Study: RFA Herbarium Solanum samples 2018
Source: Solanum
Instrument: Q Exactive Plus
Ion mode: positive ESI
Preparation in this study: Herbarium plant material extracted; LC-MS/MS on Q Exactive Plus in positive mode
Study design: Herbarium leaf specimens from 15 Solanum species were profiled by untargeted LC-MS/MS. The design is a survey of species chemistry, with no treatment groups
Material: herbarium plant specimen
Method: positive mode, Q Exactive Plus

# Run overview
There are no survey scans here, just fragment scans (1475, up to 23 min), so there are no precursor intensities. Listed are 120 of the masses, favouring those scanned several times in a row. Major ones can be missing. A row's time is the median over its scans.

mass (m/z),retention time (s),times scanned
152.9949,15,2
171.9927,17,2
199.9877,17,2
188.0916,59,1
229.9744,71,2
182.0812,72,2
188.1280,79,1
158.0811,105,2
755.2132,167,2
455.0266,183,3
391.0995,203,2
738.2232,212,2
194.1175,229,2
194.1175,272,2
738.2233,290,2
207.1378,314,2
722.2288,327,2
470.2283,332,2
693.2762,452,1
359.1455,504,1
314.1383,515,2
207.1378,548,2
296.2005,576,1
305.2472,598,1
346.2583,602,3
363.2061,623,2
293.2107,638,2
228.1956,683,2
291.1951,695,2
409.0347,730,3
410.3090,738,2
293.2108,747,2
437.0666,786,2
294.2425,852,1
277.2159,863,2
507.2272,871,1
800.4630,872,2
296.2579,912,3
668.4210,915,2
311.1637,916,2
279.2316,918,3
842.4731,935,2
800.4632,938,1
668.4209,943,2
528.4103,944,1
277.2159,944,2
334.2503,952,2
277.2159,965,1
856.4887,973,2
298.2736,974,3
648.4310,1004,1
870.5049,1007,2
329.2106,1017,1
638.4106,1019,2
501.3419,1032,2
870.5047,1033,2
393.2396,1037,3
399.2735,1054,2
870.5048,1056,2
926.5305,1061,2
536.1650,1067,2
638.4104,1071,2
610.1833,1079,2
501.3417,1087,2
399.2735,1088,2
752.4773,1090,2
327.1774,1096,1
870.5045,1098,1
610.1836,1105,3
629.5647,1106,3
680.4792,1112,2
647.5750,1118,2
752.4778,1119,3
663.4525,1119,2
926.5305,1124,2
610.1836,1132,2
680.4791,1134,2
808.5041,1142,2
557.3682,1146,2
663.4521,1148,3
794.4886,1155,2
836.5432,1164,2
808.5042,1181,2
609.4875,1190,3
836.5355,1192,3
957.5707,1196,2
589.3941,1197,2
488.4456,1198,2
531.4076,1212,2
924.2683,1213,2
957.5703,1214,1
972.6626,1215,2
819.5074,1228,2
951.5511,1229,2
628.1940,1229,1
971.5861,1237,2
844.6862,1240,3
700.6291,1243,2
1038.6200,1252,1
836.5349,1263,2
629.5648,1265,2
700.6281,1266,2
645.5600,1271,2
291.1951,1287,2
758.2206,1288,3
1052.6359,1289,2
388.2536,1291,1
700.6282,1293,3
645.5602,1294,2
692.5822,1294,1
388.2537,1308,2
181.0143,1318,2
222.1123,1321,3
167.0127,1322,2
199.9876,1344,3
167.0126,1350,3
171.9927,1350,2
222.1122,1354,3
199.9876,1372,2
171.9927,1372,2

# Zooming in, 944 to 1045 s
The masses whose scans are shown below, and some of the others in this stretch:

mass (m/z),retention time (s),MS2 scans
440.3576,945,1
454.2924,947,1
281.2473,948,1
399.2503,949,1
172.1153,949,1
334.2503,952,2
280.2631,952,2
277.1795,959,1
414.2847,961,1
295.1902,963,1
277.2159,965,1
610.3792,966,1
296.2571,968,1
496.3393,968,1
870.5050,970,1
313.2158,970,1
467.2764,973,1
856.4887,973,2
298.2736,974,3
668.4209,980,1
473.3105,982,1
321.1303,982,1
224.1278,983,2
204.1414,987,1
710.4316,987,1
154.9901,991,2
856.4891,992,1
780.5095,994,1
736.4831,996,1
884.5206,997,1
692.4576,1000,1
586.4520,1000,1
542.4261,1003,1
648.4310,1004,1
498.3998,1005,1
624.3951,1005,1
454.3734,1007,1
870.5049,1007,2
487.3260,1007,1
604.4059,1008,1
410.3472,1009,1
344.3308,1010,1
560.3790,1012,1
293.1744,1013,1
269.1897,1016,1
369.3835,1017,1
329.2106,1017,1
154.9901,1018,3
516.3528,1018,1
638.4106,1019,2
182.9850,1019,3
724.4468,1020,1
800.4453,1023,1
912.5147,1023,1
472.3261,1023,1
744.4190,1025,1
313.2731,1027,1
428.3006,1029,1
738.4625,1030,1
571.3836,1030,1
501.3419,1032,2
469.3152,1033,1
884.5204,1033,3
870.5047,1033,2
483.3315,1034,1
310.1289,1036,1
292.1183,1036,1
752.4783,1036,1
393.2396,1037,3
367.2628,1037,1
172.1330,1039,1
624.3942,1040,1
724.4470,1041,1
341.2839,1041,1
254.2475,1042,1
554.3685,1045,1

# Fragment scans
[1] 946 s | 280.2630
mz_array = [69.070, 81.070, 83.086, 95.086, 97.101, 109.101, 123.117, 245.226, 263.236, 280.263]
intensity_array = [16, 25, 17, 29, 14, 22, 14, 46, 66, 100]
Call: Composition C18H34NO+; not identified further.
Fragment ions:
280.263: C18H34NO+ precursor
263.236: C18H31O+ loss of NH3
245.226: C18H29+ loss of H2O + NH3
123.117: C9H15+
109.101: C8H13+
97.101: C7H13+
95.086: C7H11+
83.086: C6H11+
81.070: C6H9+
69.070: C5H9+

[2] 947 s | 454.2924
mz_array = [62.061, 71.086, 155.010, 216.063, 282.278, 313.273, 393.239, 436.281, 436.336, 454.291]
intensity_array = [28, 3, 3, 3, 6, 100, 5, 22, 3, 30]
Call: Lipid: LPE 16:0 (C21H44NO7P, [M+H]+).
Fragment ions:
454.291: C21H45NO7P+ precursor
436.281: C21H43NO6P+ loss of H2O
393.239: C19H38O6P+ loss of C2H7NO
313.273: C19H37O3+
282.278: C18H36NO+
62.061: C2H8NO+

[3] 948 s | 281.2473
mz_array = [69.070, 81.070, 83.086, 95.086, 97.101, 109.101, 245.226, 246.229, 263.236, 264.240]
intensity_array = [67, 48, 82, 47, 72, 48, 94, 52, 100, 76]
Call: C18H33O2+; most likely C18H32O2 as [M+H]+. No structure assigned.
Fragment ions:
263.236: C18H31O+ loss of H2O
245.226: C18H29+ loss of 2 H2O
109.101: C8H13+
97.101: C7H13+
95.086: C7H11+
83.086: C6H11+
81.070: C6H9+
69.070: C5H9+

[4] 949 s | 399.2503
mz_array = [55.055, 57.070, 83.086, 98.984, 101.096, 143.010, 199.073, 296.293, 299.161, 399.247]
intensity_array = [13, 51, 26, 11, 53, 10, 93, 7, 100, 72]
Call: Tri(butoxyethyl)phosphate, C18H39O7P, [M+H]+, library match (level 2). SMILES CCCCOCCOP(=O)(OCCOCCCC)OCCOCCCC.
Fragment ions:
399.247: C18H40O7P+ precursor
299.161: C12H28O6P+
199.073: C6H16O5P+
143.010: C2H8O5P+
101.096: C6H13O+
98.984: H4O4P+
83.086: C6H11+
57.070: C4H9+
55.055: C4H7+

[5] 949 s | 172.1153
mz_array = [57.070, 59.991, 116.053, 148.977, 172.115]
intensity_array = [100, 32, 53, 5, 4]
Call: C9H18NS+; most likely C9H17NS as [M+H]+. No structure assigned.
Candidates for C9H17NS [M+H]+, with the chance of each:
1-isothiocyanato-2,4,4-trimethylpentane, CC(CN=C=S)CC(C)(C)C (12%)
1-isothiocyanatooctane, CCCCCCCCN=C=S (11%)
CC(C)CCCCCN=C=S (in silico) (9%)
1-isothiocyanato-2-methylheptane, CCCCCC(C)CN=C=S (3%)
other (65%)
Fragment ions:
172.115: C9H18NS+ precursor
116.053: C5H10NS+ loss of C4H8
59.991: CH2NS+
57.070: C4H9+

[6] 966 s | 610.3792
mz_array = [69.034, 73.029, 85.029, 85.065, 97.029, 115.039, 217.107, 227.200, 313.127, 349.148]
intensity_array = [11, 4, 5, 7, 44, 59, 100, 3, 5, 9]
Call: Best ion formula, uncertain: C29H56NO12+.
Candidates for C29H52O12 [M+NH4]+, with the chance of each:
CCCCCCCCOC1OC(COC(=O)C(C)CC)C(O)C(O)C1OC1OC(C)C(OC(=O)C(C)C)C(O)C1O (13%)
CCCCCCCCOC1OC(COC(=O)C(C)C)C(O)C(O)C1OC1OC(C)C(OC(=O)C(C)CC)C(O)C1O (6%)
other (81%)
Fragment ions:
349.148: C15H25O9+
313.127: C15H21O7+
217.107: C10H17O5+
115.039: C5H7O3+
97.029: C5H5O2+
85.065: C5H9O+
85.029: C4H5O2+
73.029: C3H5O2+
69.034: C4H5O+

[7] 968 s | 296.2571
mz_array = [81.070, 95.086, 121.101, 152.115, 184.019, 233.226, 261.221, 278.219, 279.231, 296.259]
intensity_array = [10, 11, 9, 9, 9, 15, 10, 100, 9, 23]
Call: Best ion formula, uncertain: C18H34NO2+. A better scan would help confirm this. Much of the strong signal is not assigned to this ion.

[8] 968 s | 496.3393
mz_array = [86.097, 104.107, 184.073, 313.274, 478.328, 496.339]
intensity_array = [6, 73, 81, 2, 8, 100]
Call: Level 3: LPC 16:0 | C24H50NO7P | [M+H]+.
Fragment ions:
496.339: C24H51NO7P+ precursor
478.328: C24H49NO6P+ loss of H2O
184.073: C5H15NO4P+
104.107: C5H14NO+
86.097: C5H12N+

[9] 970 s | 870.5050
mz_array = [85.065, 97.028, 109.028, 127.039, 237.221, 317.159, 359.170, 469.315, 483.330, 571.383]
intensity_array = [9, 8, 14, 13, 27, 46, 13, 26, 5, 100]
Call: Low-mass fragments fit 127.039 C6H7O3+, 109.028 C6H5O2+, 97.028 C5H5O2+, 85.065 C5H9O+.

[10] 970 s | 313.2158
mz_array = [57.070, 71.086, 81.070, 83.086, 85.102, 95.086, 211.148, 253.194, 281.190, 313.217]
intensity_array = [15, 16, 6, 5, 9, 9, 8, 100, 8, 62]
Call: Tentatively COC(=O)C1(C)CCCC2(C)c3ccc(C(C)C)cc3C(O)CC12 or a related isomer (C21H30O3, [M+H-H2O]+).
Candidates for C21H30O3 [M+H-H2O]+, with the chance of each:
COC(=O)C1(C)CCCC2(C)c3ccc(C(C)C)cc3C(O)CC12 (45%)
other (55%)
Fragment ions:
313.217: C21H29O2+ precursor
281.190: C20H25O+ loss of CH4O
253.194: C19H25+ loss of C2H4O2
211.148: C16H19+
95.086: C7H11+
85.102: C6H13+
83.086: C6H11+
81.070: C6H9+
71.086: C5H11+
57.070: C4H9+

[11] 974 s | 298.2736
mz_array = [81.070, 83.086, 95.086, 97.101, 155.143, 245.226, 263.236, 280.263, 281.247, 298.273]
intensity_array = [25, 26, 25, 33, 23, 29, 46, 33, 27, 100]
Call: Composition C18H36NO2+; not identified further.
Candidates for C18H35NO2 [M+H]+, with the chance of each:
CCCCCCCCCC(=O)CCCCCCCC(N)=O (in silico) (13%)
10-oxooctadecanamide, CCCCCCCCC(=O)CCCCCCCCC(N)=O (3%)
other (84%)
Fragment ions:
298.273: C18H36NO2+ precursor
281.247: C18H33O2+ loss of NH3
280.263: C18H34NO+ loss of H2O
263.236: C18H31O+ loss of H2O + NH3
245.226: C18H29+ loss of 2 H2O + NH3
155.143: C10H19O+
97.101: C7H13+
95.086: C7H11+
83.086: C6H11+
81.070: C6H9+

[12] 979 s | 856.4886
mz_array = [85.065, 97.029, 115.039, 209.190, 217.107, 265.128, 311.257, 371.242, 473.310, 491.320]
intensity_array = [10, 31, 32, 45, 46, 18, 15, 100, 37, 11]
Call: Low-mass fragments fit 115.039 C5H7O3+, 97.029 C5H5O2+, 85.065 C5H9O+.

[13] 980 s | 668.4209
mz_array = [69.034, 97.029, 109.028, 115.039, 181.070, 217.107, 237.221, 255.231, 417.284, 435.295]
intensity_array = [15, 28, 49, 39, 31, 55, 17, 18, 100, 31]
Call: C32H62NO13+; most likely C32H58O13 as [M+NH4]+. No structure assigned.
Candidates for C32H58O13 [M+NH4]+, with the chance of each:
CCOC(=O)CCCCCCCC=CCCCCCCC(C)OC1OC(CO)C(O)C(O)C1OC1OC(CO)C(O)C(O)C1O (14%)
CCCCCCCCCCCCCCCCCC(=O)OCC1(OC2OC(CO)C(O)C(O)C2O)OC(CO)C(O)C1OC(C)=O (6%)
CCCCCCCCCCCCCCCCCC(=O)OC1C(O)C(CO)OC1(COC(C)=O)OC1OC(CO)C(O)C(O)C1O (5%)
6-0-acetyl2-0-octadecanoy 1-alpha ,alpha-trehalose, CCCCCCCCCCCCCCCCCC(=O)OC1C(OC2OC(CO)C(O)C(O)C2O)OC(COC(C)=O)C(O)C1O (4%)
other (71%)
Fragment ions:
435.295: C22H43O8+
417.284: C22H41O7+
255.231: C16H31O2+
237.221: C16H29O+
217.107: C10H17O5+
181.070: C6H13O6+
115.039: C5H7O3+
109.028: C6H5O2+
97.029: C5H5O2+
69.034: C4H5O+

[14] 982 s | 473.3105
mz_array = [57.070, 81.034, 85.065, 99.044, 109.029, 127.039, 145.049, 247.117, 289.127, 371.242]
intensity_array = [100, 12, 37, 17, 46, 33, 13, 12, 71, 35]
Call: Best ion formula, uncertain: C25H45O8+.
Fragment ions:
371.242: C20H35O6+
289.127: C13H21O7+
247.117: C11H19O6+
145.049: C6H9O4+
127.039: C6H7O3+
109.029: C6H5O2+
99.044: C5H7O2+
85.065: C5H9O+
81.034: C5H5O+
57.070: C4H9+

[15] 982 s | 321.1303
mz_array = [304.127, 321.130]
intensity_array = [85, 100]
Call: Best ion formula, uncertain: C15H22NaO6+.
Fragment ions:
321.130: C15H22NaO6+ precursor
304.127: C15H21NaO5+•

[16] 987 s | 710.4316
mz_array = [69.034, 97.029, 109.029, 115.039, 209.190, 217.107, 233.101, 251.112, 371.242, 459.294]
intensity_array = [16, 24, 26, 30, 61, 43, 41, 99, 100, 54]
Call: Best ion formula, uncertain: C34H64NO14+.
Fragment ions:
459.294: C24H43O8+
371.242: C20H35O6+
251.112: C10H19O7+
233.101: C10H17O6+
217.107: C10H17O5+
209.190: C14H25O+
115.039: C5H7O3+
109.029: C6H5O2+
97.029: C5H5O2+
69.034: C4H5O+

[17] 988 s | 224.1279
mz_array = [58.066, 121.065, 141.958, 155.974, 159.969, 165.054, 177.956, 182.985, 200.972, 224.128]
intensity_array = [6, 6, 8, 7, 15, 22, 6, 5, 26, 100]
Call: Best ion formula, uncertain: C12H18NO3+.

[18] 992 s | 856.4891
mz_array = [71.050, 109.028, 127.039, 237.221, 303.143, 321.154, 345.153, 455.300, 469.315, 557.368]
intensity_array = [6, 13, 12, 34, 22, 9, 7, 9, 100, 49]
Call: Low-mass fragments fit 127.039 C6H7O3+, 109.028 C6H5O2+.

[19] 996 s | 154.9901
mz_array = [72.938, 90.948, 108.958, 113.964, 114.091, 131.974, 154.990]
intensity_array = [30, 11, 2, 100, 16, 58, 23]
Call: Likely inorganic or metal-containing ion.

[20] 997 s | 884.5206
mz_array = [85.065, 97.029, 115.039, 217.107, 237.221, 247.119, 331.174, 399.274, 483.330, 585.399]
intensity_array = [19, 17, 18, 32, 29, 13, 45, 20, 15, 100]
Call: C42H78NO18+; most likely C42H74O18 as [M+NH4]+. No structure assigned.
Fragment ions:
585.399: C32H57O9+
483.330: C27H47O7+
399.274: C22H39O6+
331.174: C16H27O7+
237.221: C16H29O+
217.107: C10H17O5+
115.039: C5H7O3+
97.029: C5H5O2+
85.065: C5H9O+

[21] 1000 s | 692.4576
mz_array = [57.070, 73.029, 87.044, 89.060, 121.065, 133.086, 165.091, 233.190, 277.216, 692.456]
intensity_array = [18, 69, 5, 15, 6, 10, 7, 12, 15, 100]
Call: C35H66NO12+; most likely C35H62O12 as [M+NH4]+. No structure assigned.
Candidates for C35H62O12 [M+NH4]+, with the chance of each:
CC(C)(C)CC(C)(C)c1ccc(OCCOCCOCCOCCOCCOCCOCCOCCOCCOCCOC=O)cc1 (in silico) (15%)
other (85%)
Fragment ions:
692.456: C35H66NO12+ precursor
277.216: C18H29O2+
233.190: C16H25O+
165.091: C10H13O2+
133.086: C6H13O3+
121.065: C8H9O+
89.060: C4H9O2+
87.044: C4H7O2+
73.029: C3H5O2+
57.070: C4H9+

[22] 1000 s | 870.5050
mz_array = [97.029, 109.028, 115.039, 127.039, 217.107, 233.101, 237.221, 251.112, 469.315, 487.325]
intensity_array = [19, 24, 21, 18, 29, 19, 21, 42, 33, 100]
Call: C41H76NO18+; most likely C41H72O18 as [M+NH4]+. No structure assigned.
Fragment ions:
487.325: C26H47O8+
469.315: C26H45O7+
251.112: C10H19O7+
237.221: C16H29O+
233.101: C10H17O6+
217.107: C10H17O5+
127.039: C6H7O3+
115.039: C5H7O3+
109.028: C6H5O2+
97.029: C5H5O2+

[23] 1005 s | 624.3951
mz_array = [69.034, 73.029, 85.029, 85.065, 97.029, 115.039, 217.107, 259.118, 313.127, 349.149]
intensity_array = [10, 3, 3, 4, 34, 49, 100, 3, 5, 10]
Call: Ranked ion formulas (unconfirmed): C30H58NO12+, score 0.69. Assuming C30H58NO12+: assigned ions: 349.149 C15H25O9+, 313.127 C15H21O7+, 217.107 C10H17O5+, 115.039 C5H7O3+, 97.029 C5H5O2+, 69.034 C4H5O+.

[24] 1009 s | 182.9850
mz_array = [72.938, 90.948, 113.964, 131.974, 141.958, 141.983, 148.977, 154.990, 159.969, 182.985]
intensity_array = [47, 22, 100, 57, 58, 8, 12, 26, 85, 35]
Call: Likely inorganic or metal-containing ion.

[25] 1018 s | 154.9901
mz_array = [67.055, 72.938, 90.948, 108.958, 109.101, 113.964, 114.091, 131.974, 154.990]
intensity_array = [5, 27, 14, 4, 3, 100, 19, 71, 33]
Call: Likely inorganic or metal-containing ion.

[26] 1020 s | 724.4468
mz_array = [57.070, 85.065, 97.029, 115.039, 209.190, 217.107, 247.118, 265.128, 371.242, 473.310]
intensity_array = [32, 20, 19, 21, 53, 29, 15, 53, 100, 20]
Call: Ranked ion formulas (unconfirmed): C35H66NO14+, score 0.55. The first would be C35H62O14 as [M+NH4]+. Assuming C35H66NO14+: assigned ions: 473.310 C25H45O8+, 371.242 C20H35O6+, 265.128 C11H21O7+, 247.118 C11H19O6+, 217.107 C10H17O5+, 209.190 C14H25O+, 115.039 C5H7O3+, 97.029 C5H5O2+, 85.065 C5H9O+, 57.070 C4H9+.

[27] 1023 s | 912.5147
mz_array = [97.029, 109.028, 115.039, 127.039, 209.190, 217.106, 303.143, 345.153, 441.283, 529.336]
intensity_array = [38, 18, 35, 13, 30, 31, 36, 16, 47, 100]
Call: Low-mass fragments fit 127.039 C6H7O3+, 115.039 C5H7O3+, 109.028 C6H5O2+, 97.029 C5H5O2+.

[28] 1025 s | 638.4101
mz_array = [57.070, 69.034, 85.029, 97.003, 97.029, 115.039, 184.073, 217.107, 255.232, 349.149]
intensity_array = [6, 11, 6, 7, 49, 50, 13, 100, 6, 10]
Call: Low-mass fragments fit 115.039 C5H7O3+, 97.029 C5H5O2+, 85.029 C4H5O2+, 69.034 C4H5O+.

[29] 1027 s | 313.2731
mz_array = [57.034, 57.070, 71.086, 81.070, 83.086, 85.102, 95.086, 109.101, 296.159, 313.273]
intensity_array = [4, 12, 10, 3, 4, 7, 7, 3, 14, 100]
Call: Composition C19H37O3+; not identified further.
Fragment ions:
313.273: C19H37O3+ precursor
109.101: C8H13+
95.086: C7H11+
85.102: C6H13+
83.086: C6H11+
81.070: C6H9+
71.086: C5H11+
57.070: C4H9+
57.034: C3H5O+

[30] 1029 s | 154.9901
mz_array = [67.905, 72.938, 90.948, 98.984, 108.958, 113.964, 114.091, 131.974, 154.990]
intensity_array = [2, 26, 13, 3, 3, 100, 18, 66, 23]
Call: Likely inorganic or metal-containing ion.

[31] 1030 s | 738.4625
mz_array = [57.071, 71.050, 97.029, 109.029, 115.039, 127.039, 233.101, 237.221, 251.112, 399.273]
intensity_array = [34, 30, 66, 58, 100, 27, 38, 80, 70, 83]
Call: Best ion formula, uncertain: C36H68NO14+.
Fragment ions:
399.273: C22H39O6+
251.112: C10H19O7+
237.221: C16H29O+
233.101: C10H17O6+
127.039: C6H7O3+
115.039: C5H7O3+
109.029: C6H5O2+
97.029: C5H5O2+
71.050: C4H7O+
57.071: C4H9+

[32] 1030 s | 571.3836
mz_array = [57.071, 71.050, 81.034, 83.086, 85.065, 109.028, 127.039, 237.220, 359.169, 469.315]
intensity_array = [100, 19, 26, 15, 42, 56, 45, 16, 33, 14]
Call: Best ion formula, uncertain: C31H55O9+.
Fragment ions:
469.315: C26H45O7+
359.169: C17H27O8+
237.220: C16H29O+
127.039: C6H7O3+
109.028: C6H5O2+
85.065: C5H9O+
83.086: C6H11+
81.034: C5H5O+
71.050: C4H7O+
57.071: C4H9+

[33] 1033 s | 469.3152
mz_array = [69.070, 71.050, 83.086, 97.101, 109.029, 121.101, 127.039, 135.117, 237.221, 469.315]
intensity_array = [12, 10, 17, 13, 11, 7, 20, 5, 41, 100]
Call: Composition C26H45O7+; not identified further.
Fragment ions:
469.315: C26H45O7+ precursor
237.221: C16H29O+
135.117: C10H15+
127.039: C6H7O3+
121.101: C9H13+
109.029: C6H5O2+
97.101: C7H13+
83.086: C6H11+
71.050: C4H7O+
69.070: C5H9+

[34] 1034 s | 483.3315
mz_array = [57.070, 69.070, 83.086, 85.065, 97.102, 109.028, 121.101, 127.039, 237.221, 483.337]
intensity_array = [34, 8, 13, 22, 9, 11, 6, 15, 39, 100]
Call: Low-mass fragments fit 127.039 C6H7O3+, 121.101 C9H13+, 109.028 C6H5O2+, 97.102 C7H13+, 85.065 C5H9O+, 83.086 C6H11+.

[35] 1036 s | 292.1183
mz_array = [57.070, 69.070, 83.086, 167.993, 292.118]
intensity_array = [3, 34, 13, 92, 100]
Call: C16H22NS2+; most likely C16H21NS2 as [M+H]+. No structure assigned.
Fragment ions:
292.118: C16H22NS2+ precursor
167.993: C7H6NS2+
83.086: C6H11+
69.070: C5H9+

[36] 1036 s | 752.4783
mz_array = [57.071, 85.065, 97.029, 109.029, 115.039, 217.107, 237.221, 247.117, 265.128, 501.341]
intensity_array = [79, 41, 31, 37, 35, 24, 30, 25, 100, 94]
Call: Low-mass fragments fit 115.039 C5H7O3+, 109.029 C6H5O2+, 97.029 C5H5O2+, 85.065 C5H9O+.

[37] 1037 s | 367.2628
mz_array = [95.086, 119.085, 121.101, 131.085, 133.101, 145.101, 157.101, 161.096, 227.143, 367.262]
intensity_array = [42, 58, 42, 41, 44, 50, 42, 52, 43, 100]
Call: Composition C25H35O2+; not identified further. Class: Prenol lipids.
Candidates, with the chance of each:
CC(C=O)=CC=CC=C(C)C=CC=C(C)C=CC1C(C)=CC(O)CC1(C)C as [M+H]+ (19%)
CC(C=O)=CC=CC=C(C)C=CC=C(C)C=CC1(O)C(C)(C)CCCC1(C)O as [M+H-H2O]+ (8%)
other (73%)
Fragment ions:
367.262: C25H35O2+ precursor
227.143: C16H19O+
161.096: C11H13O+
157.101: C12H13+
145.101: C11H13+
133.101: C10H13+
131.085: C10H11+
121.101: C9H13+
119.085: C9H11+
95.086: C7H11+

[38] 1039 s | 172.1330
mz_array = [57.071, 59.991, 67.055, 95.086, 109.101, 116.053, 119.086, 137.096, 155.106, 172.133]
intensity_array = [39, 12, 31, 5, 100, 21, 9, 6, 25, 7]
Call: Composition C9H18NO2+; not identified further.
Fragment ions:
172.133: C9H18NO2+ precursor
155.106: C9H15O2+ loss of NH3
137.096: C9H13O+ loss of H2O + NH3
119.086: C9H11+ loss of 2 H2O + NH3
109.101: C8H13+ loss of CH5NO2
95.086: C7H11+ loss of C2H7NO2
67.055: C5H7+
57.071: C4H9+

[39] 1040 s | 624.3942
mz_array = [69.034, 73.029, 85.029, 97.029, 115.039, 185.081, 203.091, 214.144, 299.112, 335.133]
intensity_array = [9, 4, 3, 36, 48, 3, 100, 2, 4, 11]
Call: Ranked ion formulas (unconfirmed): C30H58NO12+, score 0.73. Assuming C30H58NO12+: assigned product ions: 335.133 C14H23O9+, 203.091 C9H15O5+, 115.039 C5H7O3+, 97.029 C5H5O2+, 73.029 C3H5O2+, 69.034 C4H5O+.

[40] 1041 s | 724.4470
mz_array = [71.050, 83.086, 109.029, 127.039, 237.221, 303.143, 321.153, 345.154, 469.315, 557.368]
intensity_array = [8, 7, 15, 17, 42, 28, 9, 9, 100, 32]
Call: Ranked ion formulas (unconfirmed): C35H66NO14+, score 0.63. The first would be C35H62O14 as [M+NH4]+. Assuming C35H66NO14+: fragments: 557.368 C30H53O9+, 469.315 C26H45O7+, 345.154 C16H25O8+, 321.153 C14H25O8+, 303.143 C14H23O7+, 237.221 C16H29O+, 127.039 C6H7O3+, 109.029 C6H5O2+, 83.086 C6H11+, 71.050 C4H7O+.

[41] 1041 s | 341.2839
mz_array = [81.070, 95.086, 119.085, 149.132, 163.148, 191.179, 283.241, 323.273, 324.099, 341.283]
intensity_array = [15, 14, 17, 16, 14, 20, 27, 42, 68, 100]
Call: Composition C24H37O+; not identified further.
Fragment ions:
341.283: C24H37O+ precursor
323.273: C24H35+ loss of H2O
283.241: C21H31+ loss of C3H6O
191.179: C14H23+
163.148: C12H19+
149.132: C11H17+
119.085: C9H11+
95.086: C7H11+
81.070: C6H9+

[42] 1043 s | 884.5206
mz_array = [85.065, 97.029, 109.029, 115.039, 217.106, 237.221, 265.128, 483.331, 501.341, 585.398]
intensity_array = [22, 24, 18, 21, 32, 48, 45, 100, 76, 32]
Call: C42H78NO18+; most likely C42H74O18 as [M+NH4]+. No structure assigned.
Fragment ions:
585.398: C32H57O9+
501.341: C27H49O8+
483.331: C27H47O7+
265.128: C11H21O7+
237.221: C16H29O+
217.106: C10H17O5+
115.039: C5H7O3+
109.029: C6H5O2+
97.029: C5H5O2+
85.065: C5H9O+

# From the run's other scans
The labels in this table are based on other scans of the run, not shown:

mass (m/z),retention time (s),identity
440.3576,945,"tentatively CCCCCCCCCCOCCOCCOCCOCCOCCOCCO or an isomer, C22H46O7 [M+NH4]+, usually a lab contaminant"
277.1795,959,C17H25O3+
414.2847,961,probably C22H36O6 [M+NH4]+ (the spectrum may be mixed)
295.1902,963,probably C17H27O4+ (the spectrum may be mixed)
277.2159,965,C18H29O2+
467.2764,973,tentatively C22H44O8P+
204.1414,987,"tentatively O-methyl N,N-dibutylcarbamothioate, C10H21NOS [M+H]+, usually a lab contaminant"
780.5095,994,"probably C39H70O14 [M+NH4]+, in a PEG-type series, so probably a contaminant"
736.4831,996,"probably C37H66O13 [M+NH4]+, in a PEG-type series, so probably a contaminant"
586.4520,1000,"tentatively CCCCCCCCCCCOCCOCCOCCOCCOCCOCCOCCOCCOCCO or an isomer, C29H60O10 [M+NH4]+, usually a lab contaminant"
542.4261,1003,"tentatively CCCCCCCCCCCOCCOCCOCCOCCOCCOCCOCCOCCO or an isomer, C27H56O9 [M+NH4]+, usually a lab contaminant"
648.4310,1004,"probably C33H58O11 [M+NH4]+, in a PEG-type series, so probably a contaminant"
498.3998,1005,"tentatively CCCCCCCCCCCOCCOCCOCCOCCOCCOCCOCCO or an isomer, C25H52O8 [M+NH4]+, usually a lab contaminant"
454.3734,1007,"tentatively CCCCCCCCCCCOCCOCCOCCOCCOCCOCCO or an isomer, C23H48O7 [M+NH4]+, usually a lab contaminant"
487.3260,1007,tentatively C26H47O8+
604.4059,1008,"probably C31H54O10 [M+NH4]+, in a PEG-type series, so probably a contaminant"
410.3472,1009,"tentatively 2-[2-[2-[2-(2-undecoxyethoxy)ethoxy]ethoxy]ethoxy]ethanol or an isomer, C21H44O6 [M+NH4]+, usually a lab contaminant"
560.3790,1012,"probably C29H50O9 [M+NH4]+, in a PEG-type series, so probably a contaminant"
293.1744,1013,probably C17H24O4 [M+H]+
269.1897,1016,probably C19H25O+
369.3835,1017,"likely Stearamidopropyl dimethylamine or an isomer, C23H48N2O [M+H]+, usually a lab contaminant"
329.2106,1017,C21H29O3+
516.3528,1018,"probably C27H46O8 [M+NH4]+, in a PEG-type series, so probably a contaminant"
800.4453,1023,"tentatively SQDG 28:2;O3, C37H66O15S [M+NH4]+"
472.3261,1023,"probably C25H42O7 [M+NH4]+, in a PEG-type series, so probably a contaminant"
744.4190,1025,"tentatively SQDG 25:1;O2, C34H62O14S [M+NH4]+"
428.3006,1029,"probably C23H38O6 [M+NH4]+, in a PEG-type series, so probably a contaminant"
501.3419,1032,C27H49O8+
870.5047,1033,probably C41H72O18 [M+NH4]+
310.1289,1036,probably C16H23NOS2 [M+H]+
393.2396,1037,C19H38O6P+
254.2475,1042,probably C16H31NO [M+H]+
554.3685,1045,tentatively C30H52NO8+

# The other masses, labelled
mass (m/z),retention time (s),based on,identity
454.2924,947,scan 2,"LPE 16:0, C21H44NO7P [M+H]+"
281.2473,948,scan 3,probably C18H32O2 [M+H]+
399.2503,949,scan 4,"putatively Tri(butoxyethyl)phosphate, C18H39O7P [M+H]+, usually a lab contaminant"
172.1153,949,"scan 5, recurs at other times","probably C9H17NS [M+H]+ (perhaps background, or a peak's tail)"
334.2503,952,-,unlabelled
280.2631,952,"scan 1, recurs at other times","C18H34NO+ (perhaps background, or a peak's tail)"
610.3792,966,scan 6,tentatively C29H56NO12+
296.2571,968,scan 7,tentatively C18H34NO2+ (the spectrum may be mixed)
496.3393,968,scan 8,"LPC 16:0, C24H50NO7P [M+H]+"
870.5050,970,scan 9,unlabelled
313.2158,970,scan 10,"tentatively COC(=O)C1(C)CCCC2(C)c3ccc(C(C)C)cc3C(O)CC12 or an isomer, C21H30O3 [M+H-H2O]+"
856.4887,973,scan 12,unlabelled
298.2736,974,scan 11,C18H36NO2+
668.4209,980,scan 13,probably C32H58O13 [M+NH4]+
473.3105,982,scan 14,tentatively C25H45O8+
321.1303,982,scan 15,tentatively C15H22NaO6+
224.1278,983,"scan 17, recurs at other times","tentatively C12H18NO3+ (perhaps background, or a peak's tail)"
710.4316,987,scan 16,tentatively C34H64NO14+
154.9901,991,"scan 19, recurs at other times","probably an inorganic or metal-containing ion (perhaps background, or a peak's tail)"
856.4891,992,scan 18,unlabelled
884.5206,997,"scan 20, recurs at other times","probably C42H74O18 [M+NH4]+ (perhaps background, or a peak's tail)"
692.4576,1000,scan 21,"probably C35H62O12 [M+NH4]+, in a PEG-type series, so probably a contaminant"
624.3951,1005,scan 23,unlabelled
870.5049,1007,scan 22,probably C41H72O18 [M+NH4]+
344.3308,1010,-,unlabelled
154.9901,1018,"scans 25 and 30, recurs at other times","probably an inorganic or metal-containing ion (perhaps background, or a peak's tail)"
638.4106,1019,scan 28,unlabelled
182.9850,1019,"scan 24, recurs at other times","probably an inorganic or metal-containing ion (perhaps background, or a peak's tail)"
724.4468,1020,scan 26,unlabelled
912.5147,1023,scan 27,unlabelled
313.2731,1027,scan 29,C19H37O3+
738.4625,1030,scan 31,tentatively C36H68NO14+
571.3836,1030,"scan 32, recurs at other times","tentatively C31H55O9+ (perhaps background, or a peak's tail)"
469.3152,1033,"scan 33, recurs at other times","C26H45O7+ (perhaps background, or a peak's tail)"
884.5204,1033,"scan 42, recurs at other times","probably C42H74O18 [M+NH4]+ (perhaps background, or a peak's tail)"
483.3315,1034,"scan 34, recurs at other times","unlabelled (perhaps background, or a peak's tail)"
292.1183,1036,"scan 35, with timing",probably [M+H-H2O]+ of the molecule that gives 310.1289 (C16H23NOS2)
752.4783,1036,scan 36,unlabelled
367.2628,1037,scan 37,C25H35O2+
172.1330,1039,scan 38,C9H18NO2+
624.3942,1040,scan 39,unlabelled
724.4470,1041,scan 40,unlabelled
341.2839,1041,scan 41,C24H37O+

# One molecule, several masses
- At 1036 s, 2 masses probably come from one molecule, C16H23NOS2: 310.1289 [M+H]+ and 292.1183 [M+H-H2O]+.